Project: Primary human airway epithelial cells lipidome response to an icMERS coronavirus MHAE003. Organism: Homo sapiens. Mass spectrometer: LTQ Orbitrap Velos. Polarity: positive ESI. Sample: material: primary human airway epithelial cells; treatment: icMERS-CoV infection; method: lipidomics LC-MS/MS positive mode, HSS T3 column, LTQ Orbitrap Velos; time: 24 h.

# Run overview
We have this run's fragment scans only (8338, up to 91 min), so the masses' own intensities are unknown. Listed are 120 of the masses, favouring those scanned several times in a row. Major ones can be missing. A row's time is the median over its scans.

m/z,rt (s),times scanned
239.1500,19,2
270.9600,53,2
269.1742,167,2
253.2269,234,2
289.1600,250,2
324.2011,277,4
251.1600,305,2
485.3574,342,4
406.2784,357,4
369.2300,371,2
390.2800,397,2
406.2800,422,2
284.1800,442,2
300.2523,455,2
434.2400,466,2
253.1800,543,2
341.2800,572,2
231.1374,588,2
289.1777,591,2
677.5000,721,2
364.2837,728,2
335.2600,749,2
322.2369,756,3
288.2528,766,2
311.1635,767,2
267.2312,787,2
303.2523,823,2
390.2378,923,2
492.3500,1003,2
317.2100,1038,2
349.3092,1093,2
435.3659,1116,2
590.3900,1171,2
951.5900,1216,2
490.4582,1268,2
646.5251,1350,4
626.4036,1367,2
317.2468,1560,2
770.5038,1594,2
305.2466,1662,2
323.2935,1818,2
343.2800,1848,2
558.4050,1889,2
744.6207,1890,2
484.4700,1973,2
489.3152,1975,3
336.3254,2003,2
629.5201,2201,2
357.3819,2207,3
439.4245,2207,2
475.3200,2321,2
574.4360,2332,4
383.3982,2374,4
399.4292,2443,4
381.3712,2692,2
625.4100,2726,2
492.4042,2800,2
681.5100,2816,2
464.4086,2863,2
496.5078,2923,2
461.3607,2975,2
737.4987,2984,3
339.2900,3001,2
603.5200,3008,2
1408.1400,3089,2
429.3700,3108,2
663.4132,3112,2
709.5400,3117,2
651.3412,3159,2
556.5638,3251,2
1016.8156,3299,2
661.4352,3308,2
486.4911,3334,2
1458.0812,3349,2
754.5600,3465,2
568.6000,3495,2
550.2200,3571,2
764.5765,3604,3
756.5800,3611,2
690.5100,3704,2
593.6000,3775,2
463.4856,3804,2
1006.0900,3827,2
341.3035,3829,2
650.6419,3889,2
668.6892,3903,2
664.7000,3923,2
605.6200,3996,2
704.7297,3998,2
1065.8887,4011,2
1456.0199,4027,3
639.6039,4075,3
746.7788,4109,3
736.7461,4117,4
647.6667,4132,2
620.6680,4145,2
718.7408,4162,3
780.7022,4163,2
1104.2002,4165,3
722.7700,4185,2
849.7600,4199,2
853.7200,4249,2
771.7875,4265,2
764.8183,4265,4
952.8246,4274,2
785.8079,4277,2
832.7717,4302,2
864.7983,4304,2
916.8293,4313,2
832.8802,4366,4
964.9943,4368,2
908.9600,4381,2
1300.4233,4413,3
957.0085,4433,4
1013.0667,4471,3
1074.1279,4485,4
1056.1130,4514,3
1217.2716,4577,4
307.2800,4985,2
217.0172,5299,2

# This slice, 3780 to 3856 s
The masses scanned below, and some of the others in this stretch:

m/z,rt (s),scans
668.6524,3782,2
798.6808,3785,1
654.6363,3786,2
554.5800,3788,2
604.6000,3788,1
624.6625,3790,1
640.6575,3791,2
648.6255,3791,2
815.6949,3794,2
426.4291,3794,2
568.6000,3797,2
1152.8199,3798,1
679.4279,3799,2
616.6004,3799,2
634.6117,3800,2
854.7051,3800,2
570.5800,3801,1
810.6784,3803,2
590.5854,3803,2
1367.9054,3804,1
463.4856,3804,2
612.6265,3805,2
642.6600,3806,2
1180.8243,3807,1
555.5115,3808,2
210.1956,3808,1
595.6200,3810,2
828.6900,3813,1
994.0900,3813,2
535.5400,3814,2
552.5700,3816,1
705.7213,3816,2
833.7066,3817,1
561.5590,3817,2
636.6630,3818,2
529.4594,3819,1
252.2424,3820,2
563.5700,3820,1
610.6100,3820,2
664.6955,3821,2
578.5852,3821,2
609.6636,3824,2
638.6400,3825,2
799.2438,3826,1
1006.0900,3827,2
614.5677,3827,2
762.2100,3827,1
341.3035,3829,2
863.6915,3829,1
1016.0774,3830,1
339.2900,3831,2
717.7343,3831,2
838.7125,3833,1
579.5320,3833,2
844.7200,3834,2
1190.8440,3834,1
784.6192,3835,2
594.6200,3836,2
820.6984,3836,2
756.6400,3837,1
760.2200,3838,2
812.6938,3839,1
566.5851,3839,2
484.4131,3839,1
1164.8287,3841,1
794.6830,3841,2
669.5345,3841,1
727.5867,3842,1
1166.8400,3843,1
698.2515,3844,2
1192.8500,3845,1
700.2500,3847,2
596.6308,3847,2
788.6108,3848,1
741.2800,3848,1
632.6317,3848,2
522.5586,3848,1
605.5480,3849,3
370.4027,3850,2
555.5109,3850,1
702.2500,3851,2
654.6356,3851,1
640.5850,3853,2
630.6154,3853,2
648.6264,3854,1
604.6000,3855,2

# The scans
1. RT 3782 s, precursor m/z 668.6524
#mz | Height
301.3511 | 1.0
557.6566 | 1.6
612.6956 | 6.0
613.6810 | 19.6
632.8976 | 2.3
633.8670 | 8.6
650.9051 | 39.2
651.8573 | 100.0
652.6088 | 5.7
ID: Ion formula C42H86NO4+; adduct and structure open. This scan alone may not settle the call. Much of the strong signal is not assigned to this ion.

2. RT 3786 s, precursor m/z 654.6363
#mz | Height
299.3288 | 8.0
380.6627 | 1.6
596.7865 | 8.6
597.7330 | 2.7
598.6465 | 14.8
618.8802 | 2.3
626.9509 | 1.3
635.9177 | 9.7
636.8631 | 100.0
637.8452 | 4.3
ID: Ion formula probably C41H84NO4+. This scan alone may not settle the call.

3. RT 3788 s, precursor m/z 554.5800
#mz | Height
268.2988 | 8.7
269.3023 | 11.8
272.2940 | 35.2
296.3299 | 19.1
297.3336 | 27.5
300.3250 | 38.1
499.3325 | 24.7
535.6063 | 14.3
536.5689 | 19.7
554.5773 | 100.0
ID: Mass differences fit H2O to 536.5689.

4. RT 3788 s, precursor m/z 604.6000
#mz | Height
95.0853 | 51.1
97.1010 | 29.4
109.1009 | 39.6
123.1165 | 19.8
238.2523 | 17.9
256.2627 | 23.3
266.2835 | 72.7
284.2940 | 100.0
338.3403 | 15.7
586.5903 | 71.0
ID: C40H78NO2+; most likely C40H79NO3 as [M+H-H2O]+. No structure assigned. Likely class: Sphingolipids.
Assigned peaks: 95.0853 C7H11+; 97.1010 C7H13+; 109.1009 C8H13+; 123.1165 C9H15+; 238.2523 C16H32N+; 256.2627 C16H34NO+; 266.2835 C18H36N+; 284.2940 C18H38NO+; 338.3403 C22H44NO+; 586.5903 C40H76NO+ loss of H2O

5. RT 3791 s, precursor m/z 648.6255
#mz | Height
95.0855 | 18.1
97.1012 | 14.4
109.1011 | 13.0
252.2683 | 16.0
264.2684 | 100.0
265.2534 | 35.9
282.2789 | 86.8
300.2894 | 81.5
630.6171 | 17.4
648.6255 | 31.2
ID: ceramide; Cer 18:1;O2/24:1; C42H81NO3; [M+H]+.
Assigned peaks: 95.0855 C7H11+; 97.1012 C7H13+; 109.1011 C8H13+; 252.2683 C17H34N+; 264.2684 C18H34N+; 265.2534 C18H33O+; 282.2789 C18H36NO+; 300.2894 C18H38NO2+; 630.6171 C42H80NO2+ loss of H2O; 648.6255 C42H82NO3+ precursor

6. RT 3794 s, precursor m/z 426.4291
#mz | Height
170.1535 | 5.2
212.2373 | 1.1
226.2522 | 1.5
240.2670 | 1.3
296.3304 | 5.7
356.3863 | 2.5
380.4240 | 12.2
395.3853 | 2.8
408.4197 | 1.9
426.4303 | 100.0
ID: Ion formula C27H56NO2+; adduct and structure open.
Assigned peaks: 170.1535 C10H20NO+; 212.2373 C14H30N+; 226.2522 C15H32N+; 240.2670 C16H34N+; 296.3304 C20H42N+; 356.3863 C23H50NO+ loss of C4H6O; 380.4240 C26H54N+ loss of CH2O2; 395.3853 C26H51O2+ loss of CH5N; 408.4197 C27H54NO+ loss of H2O; 426.4303 C27H56NO2+ precursor

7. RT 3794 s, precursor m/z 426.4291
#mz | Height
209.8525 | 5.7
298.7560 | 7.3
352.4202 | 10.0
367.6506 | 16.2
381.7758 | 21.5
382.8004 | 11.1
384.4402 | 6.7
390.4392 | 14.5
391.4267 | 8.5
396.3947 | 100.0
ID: Ion formula probably C27H56NO2+.

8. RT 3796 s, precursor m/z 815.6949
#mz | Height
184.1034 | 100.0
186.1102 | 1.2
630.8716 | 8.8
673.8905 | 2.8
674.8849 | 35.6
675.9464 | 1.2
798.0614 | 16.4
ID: Ion formula probably C47H96N2O6P+. This scan alone may not settle the call. Much of the strong signal is not assigned to this ion.

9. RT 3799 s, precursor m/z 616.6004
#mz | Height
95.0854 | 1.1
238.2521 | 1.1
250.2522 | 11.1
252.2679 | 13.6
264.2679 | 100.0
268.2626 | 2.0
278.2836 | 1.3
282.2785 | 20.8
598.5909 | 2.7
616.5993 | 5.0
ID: The fragments point to ceramide: Cer 18:1;O2/23:1, C41H79NO3, [M+H-H2O]+.
Assigned peaks: 250.2522 C17H32N+; 252.2679 C17H34N+; 264.2679 C18H34N+; 282.2785 C18H36NO+; 616.5993 C41H78NO2+ precursor

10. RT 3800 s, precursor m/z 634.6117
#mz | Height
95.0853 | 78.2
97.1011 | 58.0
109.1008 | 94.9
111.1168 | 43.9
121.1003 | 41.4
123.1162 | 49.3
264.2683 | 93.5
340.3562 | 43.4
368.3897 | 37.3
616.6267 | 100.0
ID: [M+H]+ of Cer 18:1;O2/23:1, C41H79NO3 (rule-based lipid annotation).
Assigned peaks: 95.0853 C7H11+; 97.1011 C7H13+; 109.1008 C8H13+; 111.1168 C8H15+; 121.1003 C9H13+; 123.1162 C9H15+; 264.2683 C18H34N+; 340.3562 C22H46NO+; 368.3897 C24H50NO+

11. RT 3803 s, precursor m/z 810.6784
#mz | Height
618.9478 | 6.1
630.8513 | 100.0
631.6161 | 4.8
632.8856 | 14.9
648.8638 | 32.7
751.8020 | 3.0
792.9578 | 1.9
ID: Ion formula C48H92NO8+; adduct and structure open. This scan alone may not settle the call. Much of the strong signal is not assigned to this ion.

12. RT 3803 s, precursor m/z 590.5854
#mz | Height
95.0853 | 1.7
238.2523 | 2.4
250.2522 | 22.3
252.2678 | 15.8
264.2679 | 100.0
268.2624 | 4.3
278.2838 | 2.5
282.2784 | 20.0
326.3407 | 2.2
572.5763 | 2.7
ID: ceramide; Cer 18:1;O2/21:0; C39H77NO3; [M+H-H2O]+. Double-bond positions are not determined.
Assigned peaks: 250.2522 C17H32N+; 252.2678 C17H34N+; 264.2679 C18H34N+; 268.2624 C17H34NO+; 282.2784 C18H36NO+

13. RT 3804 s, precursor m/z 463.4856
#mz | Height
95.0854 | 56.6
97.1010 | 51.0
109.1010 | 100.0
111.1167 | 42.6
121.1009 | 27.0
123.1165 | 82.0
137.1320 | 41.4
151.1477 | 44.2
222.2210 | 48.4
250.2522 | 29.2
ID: Ion formula probably C32H63O+.
Assigned peaks: 95.0854 C7H11+; 97.1010 C7H13+; 109.1010 C8H13+; 111.1167 C8H15+; 121.1009 C9H13+; 123.1165 C9H15+; 137.1320 C10H17+; 151.1477 C11H19+
Ranked candidates for C32H62O [M+H]+: dotriacont-23-en-2-one, CCCCCCCCC=CCCCCCCCCCCCCCCCCCCCCC(C)=O: 11%; other: 89%

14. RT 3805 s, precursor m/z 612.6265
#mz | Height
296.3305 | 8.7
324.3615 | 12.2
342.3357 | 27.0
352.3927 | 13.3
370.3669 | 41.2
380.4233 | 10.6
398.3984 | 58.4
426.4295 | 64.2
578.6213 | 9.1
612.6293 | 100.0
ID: Ion formula probably C39H82NO3+.
Assigned peaks: 296.3305 C20H42N+; 324.3615 C22H46N+; 342.3357 C21H44NO2+; 352.3927 C24H50N+; 370.3669 C23H48NO2+; 380.4233 C26H54N+; 398.3984 C25H52NO2+; 426.4295 C27H56NO2+; 612.6293 C39H82NO3+ precursor

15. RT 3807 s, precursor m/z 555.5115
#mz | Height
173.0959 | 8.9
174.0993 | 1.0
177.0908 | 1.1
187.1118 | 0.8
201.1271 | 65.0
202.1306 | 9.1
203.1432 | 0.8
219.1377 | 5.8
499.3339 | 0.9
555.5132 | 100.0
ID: Candidate ion formulas, none certain: C38H67O2+ 0.88. If C38H67O2+: fragment formulas: 219.1377 C14H19O2+, 201.1271 C14H17O+, 173.0959 C12H13O+.

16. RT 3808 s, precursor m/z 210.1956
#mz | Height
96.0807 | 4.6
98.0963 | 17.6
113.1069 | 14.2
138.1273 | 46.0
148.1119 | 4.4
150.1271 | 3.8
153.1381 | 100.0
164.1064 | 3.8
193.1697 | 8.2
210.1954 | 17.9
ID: C12H24N3+; most likely C12H23N3 as [M+H]+. No structure assigned.
Assigned peaks: 96.0807 C6H10N+; 98.0963 C6H12N+; 113.1069 C6H13N2+ loss of C6H11N; 138.1273 C9H16N+ loss of C3H8N2; 153.1381 C9H17N2+ loss of C3H7N; 193.1697 C12H21N2+ loss of NH3; 210.1954 C12H24N3+ precursor

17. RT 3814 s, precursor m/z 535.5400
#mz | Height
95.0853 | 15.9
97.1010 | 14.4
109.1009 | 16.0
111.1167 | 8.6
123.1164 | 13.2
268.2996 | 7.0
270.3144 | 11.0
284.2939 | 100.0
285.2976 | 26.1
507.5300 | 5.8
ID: Low-mass fragments fit 123.1164 C9H15+, 111.1167 C8H15+, 109.1009 C8H13+, 97.1010 C7H13+, 95.0853 C7H11+.

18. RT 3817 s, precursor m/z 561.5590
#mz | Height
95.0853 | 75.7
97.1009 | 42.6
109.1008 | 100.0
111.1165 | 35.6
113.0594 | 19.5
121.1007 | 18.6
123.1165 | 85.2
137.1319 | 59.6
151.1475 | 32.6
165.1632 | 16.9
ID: C38H73O2+; most likely C38H72O2 as [M+H]+. No structure assigned.
Assigned peaks: 95.0853 C7H11+; 97.1009 C7H13+; 109.1008 C8H13+; 111.1165 C8H15+; 113.0594 C6H9O2+; 121.1007 C9H13+; 123.1165 C9H15+; 137.1319 C10H17+; 151.1475 C11H19+; 165.1632 C12H21+

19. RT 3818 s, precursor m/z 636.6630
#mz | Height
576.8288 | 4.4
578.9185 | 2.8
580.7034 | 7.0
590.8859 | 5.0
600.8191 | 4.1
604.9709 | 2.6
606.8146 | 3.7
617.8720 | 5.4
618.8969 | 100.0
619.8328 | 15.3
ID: Ion formula probably C42H86NO2+.

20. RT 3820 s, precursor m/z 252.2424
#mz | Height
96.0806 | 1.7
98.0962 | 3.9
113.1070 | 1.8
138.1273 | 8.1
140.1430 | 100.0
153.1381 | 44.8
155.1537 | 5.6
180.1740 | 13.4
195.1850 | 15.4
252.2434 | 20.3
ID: C15H30N3+; most likely C15H29N3 as [M+H]+. No structure assigned.
Assigned peaks: 138.1273 C9H16N+; 140.1430 C9H18N+; 153.1381 C9H17N2+ loss of C6H13N; 155.1537 C9H19N2+ loss of C6H11N; 180.1740 C12H22N+ loss of C3H8N2; 195.1850 C12H23N2+ loss of C3H7N; 252.2434 C15H30N3+ precursor

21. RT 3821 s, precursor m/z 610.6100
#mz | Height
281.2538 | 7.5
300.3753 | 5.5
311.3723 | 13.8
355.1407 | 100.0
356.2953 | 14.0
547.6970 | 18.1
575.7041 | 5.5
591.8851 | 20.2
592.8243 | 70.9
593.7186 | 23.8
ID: Likely siloxane background ion. This scan alone may not settle the call.

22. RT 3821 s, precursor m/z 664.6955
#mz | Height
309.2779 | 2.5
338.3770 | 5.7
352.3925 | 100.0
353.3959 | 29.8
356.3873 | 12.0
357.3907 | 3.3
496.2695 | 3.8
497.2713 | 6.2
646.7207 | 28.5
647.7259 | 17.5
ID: Ion formula probably C44H90NO2+.
Assigned peaks: 338.3770 C23H48N+; 352.3925 C24H50N+; 356.3873 C23H50NO+

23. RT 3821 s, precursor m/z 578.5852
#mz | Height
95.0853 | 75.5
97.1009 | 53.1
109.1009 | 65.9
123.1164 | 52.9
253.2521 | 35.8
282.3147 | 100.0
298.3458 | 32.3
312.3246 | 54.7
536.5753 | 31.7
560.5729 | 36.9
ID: Elutes with scan 18, and together they fit one molecule, C38H72O2, as [M+H]+ there and [M+NH4]+ here. The ion is then C38H76NO2+.
Assigned peaks: 95.0853 C7H11+; 97.1009 C7H13+; 109.1009 C8H13+; 123.1164 C9H15+; 253.2521 C17H33O+; 282.3147 C19H40N+; 298.3458 C20H44N+; 312.3246 C20H42NO+; 536.5753 C36H74NO+ loss of C2H2O; 560.5729 C38H74NO+ loss of H2O

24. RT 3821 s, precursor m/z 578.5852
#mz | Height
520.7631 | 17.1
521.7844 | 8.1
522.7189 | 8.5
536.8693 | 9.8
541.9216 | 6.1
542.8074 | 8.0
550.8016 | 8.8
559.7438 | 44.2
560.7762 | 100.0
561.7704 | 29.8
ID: Appears at about the same time as scan 18, and together they fit one molecule, C38H72O2, as [M+H]+ there and [M+NH4]+ here. The ion is then C38H76NO2+.

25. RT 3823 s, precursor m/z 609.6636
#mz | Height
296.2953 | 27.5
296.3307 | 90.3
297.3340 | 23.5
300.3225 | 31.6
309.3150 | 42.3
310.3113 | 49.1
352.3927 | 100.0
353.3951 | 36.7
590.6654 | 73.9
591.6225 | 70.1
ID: Not annotated.

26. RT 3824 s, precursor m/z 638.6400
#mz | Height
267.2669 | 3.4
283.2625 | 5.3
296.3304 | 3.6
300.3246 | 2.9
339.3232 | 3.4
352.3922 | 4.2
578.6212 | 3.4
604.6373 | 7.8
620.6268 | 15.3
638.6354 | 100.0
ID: Mass differences fit C2H4O2 to 578.6212.

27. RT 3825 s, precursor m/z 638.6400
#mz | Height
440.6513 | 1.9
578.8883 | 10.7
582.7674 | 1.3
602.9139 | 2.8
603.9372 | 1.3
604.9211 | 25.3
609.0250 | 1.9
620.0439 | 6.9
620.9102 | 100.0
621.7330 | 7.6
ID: Ion formula probably C41H84NO3+. This scan alone may not settle the call.

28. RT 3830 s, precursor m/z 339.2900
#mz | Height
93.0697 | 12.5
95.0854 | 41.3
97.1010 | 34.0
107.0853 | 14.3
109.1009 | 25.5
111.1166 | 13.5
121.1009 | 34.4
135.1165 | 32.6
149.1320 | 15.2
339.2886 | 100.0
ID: Ion formula C21H39O3+; adduct and structure open.
Assigned peaks: 93.0697 C7H9+; 95.0854 C7H11+; 97.1010 C7H13+; 107.0853 C8H11+; 109.1009 C8H13+; 111.1166 C8H15+; 121.1009 C9H13+; 135.1165 C10H15+; 149.1320 C11H17+; 339.2886 C21H39O3+ precursor

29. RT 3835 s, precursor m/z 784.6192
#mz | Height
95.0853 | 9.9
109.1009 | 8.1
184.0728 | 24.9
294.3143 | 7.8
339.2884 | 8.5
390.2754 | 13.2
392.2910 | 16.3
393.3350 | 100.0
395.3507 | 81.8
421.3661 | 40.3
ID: Ion formula C45H87NO7P+; adduct and structure open. Likely class: Glycerophospholipids.
Assigned peaks: 95.0853 C7H11+; 109.1009 C8H13+; 184.0728 C5H15NO4P+; 294.3143 C20H40N+; 339.2884 C21H39O3+; 393.3350 C25H45O3+; 395.3507 C25H47O3+; 421.3661 C27H49O3+

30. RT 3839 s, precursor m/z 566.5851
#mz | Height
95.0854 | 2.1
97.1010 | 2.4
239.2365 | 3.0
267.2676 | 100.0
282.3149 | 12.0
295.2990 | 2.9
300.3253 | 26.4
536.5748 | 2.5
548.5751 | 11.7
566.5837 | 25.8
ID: C37H76NO2+; most likely C37H75NO2 as [M+H]+. No structure assigned.
Assigned peaks: 267.2676 C18H35O+; 282.3149 C19H40N+; 300.3253 C19H42NO+; 548.5751 C37H74NO+ loss of H2O; 566.5837 C37H76NO2+ precursor

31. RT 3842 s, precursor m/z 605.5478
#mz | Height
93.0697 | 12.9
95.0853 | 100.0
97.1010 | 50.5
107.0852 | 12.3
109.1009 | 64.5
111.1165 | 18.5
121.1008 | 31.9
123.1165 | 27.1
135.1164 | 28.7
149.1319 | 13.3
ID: Ion formula C39H73O4+; adduct and structure open. Likely class: Glycerolipids.
Assigned peaks: 93.0697 C7H9+; 95.0853 C7H11+; 97.1010 C7H13+; 107.0852 C8H11+; 109.1009 C8H13+; 111.1165 C8H15+; 121.1008 C9H13+; 123.1165 C9H15+; 135.1164 C10H15+; 149.1319 C11H17+

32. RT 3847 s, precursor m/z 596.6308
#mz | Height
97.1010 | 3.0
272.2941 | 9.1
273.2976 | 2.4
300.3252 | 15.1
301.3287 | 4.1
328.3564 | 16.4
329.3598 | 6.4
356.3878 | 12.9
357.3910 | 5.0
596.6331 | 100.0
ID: Ion formula probably C39H82NO2+.
Assigned peaks: 97.1010 C7H13+; 272.2941 C17H38NO+; 300.3252 C19H42NO+; 328.3564 C21H46NO+; 356.3878 C23H50NO+; 596.6331 C39H82NO2+ precursor

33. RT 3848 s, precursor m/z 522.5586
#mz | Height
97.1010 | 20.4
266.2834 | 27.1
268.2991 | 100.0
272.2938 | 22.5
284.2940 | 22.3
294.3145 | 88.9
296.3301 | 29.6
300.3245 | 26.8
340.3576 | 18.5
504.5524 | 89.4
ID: Candidate ion formulas, none certain: C35H72NO+ 0.90. The first would be C35H71NO as [M+H]+. If C35H72NO+: assigned product ions: 504.5524 C35H70N+, 340.3576 C22H46NO+, 300.3245 C19H42NO+, 296.3301 C20H42N+, 294.3145 C20H40N+, 284.2940 C18H38NO+, 272.2938 C17H38NO+, 268.2991 C18H38N+, 266.2834 C18H36N+, 97.1010 C7H13+.

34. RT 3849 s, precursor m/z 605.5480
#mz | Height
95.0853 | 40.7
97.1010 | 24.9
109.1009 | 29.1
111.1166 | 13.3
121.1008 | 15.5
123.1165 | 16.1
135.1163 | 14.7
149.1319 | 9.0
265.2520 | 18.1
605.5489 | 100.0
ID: C39H73O4+; most likely C39H74O5 as [M+H-H2O]+. No structure assigned. Likely class: Glycerolipids.
Assigned peaks: 95.0853 C7H11+; 97.1010 C7H13+; 109.1009 C8H13+; 111.1166 C8H15+; 121.1008 C9H13+; 123.1165 C9H15+; 135.1163 C10H15+; 149.1319 C11H17+; 265.2520 C18H33O+; 605.5489 C39H73O4+ precursor

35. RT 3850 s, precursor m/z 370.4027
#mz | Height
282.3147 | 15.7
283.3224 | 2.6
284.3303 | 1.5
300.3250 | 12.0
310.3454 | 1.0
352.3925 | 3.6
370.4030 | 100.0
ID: C24H52NO+; most likely C24H51NO as [M+H]+. No structure assigned.
Assigned peaks: 282.3147 C19H40N+ loss of C5H12O; 284.3303 C19H42N+ loss of C5H10O; 300.3250 C19H42NO+ loss of C5H10; 310.3454 C21H44N+ loss of C3H8O; 352.3925 C24H50N+ loss of H2O; 370.4030 C24H52NO+ precursor

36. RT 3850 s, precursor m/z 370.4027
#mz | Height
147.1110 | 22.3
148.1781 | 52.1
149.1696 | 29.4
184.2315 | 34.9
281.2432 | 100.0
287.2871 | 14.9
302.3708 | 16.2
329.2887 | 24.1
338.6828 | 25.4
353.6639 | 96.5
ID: Ion formula C24H52NO+; adduct and structure open. This scan alone may not settle the call. Much of the strong signal is not assigned to this ion.

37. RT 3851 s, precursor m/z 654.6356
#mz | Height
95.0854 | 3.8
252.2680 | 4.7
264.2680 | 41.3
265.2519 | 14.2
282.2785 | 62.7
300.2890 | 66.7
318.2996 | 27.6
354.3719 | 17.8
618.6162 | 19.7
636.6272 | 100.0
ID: Likely the lipid Cer 41:0;O3 (C41H83NO4, [M+H]+).
Assigned peaks: 252.2680 C17H34N+; 264.2680 C18H34N+; 265.2519 C18H33O+; 282.2785 C18H36NO+; 300.2890 C18H38NO2+; 318.2996 C18H40NO3+; 354.3719 C23H48NO+; 618.6162 C41H80NO2+ loss of 2 H2O; 636.6272 C41H82NO3+ loss of H2O

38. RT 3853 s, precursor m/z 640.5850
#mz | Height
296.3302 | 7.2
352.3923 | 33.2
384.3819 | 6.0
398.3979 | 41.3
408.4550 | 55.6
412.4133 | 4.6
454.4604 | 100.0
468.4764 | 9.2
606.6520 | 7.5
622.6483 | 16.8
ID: Ion formula C39H78NO5+; adduct and structure open.
Assigned peaks: 296.3302 C20H42N+; 352.3923 C24H50N+; 384.3819 C24H50NO2+; 398.3979 C25H52NO2+; 408.4550 C28H58N+; 412.4133 C26H54NO2+; 454.4604 C29H60NO2+; 468.4764 C30H62NO2+

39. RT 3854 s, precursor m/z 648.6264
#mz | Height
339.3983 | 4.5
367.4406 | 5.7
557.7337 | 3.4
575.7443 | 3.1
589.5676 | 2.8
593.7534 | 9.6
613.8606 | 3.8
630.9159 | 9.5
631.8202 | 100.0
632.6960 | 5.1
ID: Ion formula probably C42H82NO3+. This scan alone may not settle the call.

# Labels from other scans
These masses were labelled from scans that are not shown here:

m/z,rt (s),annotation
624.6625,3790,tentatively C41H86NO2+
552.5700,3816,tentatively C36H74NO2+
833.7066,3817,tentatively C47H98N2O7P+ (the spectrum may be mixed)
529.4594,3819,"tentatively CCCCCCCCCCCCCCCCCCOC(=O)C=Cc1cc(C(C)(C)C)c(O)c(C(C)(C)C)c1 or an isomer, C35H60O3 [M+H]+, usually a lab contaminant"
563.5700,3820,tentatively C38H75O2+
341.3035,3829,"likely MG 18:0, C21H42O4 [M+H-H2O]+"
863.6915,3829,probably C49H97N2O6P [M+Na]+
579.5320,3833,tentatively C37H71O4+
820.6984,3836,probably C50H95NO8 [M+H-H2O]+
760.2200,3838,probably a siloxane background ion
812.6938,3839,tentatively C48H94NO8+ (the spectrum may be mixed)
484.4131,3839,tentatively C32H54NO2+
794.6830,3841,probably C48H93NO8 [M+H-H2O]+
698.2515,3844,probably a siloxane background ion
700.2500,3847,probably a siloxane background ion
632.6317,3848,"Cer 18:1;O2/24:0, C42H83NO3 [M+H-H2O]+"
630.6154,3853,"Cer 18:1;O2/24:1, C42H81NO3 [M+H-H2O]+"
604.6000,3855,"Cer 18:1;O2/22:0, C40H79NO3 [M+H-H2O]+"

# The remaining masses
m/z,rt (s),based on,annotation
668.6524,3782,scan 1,probably C42H86NO4+ (the spectrum may be mixed)
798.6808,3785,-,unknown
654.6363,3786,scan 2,tentatively C41H84NO4+
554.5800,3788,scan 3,unknown
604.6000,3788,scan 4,probably C40H79NO3 [M+H-H2O]+
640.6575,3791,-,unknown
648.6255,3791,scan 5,"Cer 18:1;O2/24:1, C42H81NO3 [M+H]+"
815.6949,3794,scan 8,tentatively C47H96N2O6P+ (the spectrum may be mixed)
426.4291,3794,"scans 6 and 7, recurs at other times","C27H56NO2+ (perhaps background, or a peak's tail)"
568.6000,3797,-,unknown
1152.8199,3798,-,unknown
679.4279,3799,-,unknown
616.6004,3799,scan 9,"Cer 18:1;O2/23:1, C41H79NO3 [M+H-H2O]+"
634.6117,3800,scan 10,"Cer 18:1;O2/23:1, C41H79NO3 [M+H]+"
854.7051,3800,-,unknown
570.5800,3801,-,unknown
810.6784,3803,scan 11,probably C48H92NO8+ (the spectrum may be mixed)
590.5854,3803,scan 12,"Cer 18:1;O2/21:0, C39H77NO3 [M+H-H2O]+"
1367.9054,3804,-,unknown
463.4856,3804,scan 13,tentatively C32H63O+
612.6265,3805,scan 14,tentatively C39H82NO3+
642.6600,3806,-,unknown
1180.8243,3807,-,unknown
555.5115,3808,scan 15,unknown
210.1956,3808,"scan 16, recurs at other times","probably C12H23N3 [M+H]+ (perhaps background, or a peak's tail)"
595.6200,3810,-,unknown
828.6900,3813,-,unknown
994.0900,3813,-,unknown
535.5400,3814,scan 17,unknown
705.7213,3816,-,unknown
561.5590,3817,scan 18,probably C38H72O2 [M+H]+
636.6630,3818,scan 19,tentatively C42H86NO2+
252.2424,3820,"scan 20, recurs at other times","probably C15H29N3 [M+H]+ (perhaps background, or a peak's tail)"
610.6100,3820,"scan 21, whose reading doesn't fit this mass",unknown
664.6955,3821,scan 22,tentatively C44H90NO2+
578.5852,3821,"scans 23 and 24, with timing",probably [M+NH4]+ of the molecule that gives 561.5590 (C38H72O2)
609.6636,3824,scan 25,unknown
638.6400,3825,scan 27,tentatively C41H84NO3+
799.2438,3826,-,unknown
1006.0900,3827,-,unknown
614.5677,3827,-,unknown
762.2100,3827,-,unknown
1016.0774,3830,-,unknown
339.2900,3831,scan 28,C21H39O3+
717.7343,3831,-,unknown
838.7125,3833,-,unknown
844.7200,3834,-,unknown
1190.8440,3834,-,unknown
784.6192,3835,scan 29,C45H87NO7P+
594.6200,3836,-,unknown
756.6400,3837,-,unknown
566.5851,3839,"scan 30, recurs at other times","probably C37H75NO2 [M+H]+ (perhaps background, or a peak's tail)"
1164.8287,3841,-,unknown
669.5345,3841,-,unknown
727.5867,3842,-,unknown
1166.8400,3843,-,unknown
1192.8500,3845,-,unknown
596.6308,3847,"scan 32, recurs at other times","tentatively C39H82NO2+ (perhaps background, or a peak's tail)"
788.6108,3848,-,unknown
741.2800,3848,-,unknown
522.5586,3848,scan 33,unknown
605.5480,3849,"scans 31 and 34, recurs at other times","probably C39H74O5 [M+H-H2O]+ (perhaps background, or a peak's tail)"
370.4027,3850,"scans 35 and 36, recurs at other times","probably C24H51NO [M+H]+ (perhaps background, or a peak's tail)"
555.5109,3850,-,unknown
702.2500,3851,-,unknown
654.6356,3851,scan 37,"likely Cer 41:0;O3, C41H83NO4 [M+H]+"
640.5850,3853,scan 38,C39H78NO5+
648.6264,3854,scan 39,tentatively C42H82NO3+

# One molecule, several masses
- At 3817 s, 2 masses probably come from one molecule, C38H72O2: 561.5590 [M+H]+ and 578.5852 [M+NH4]+.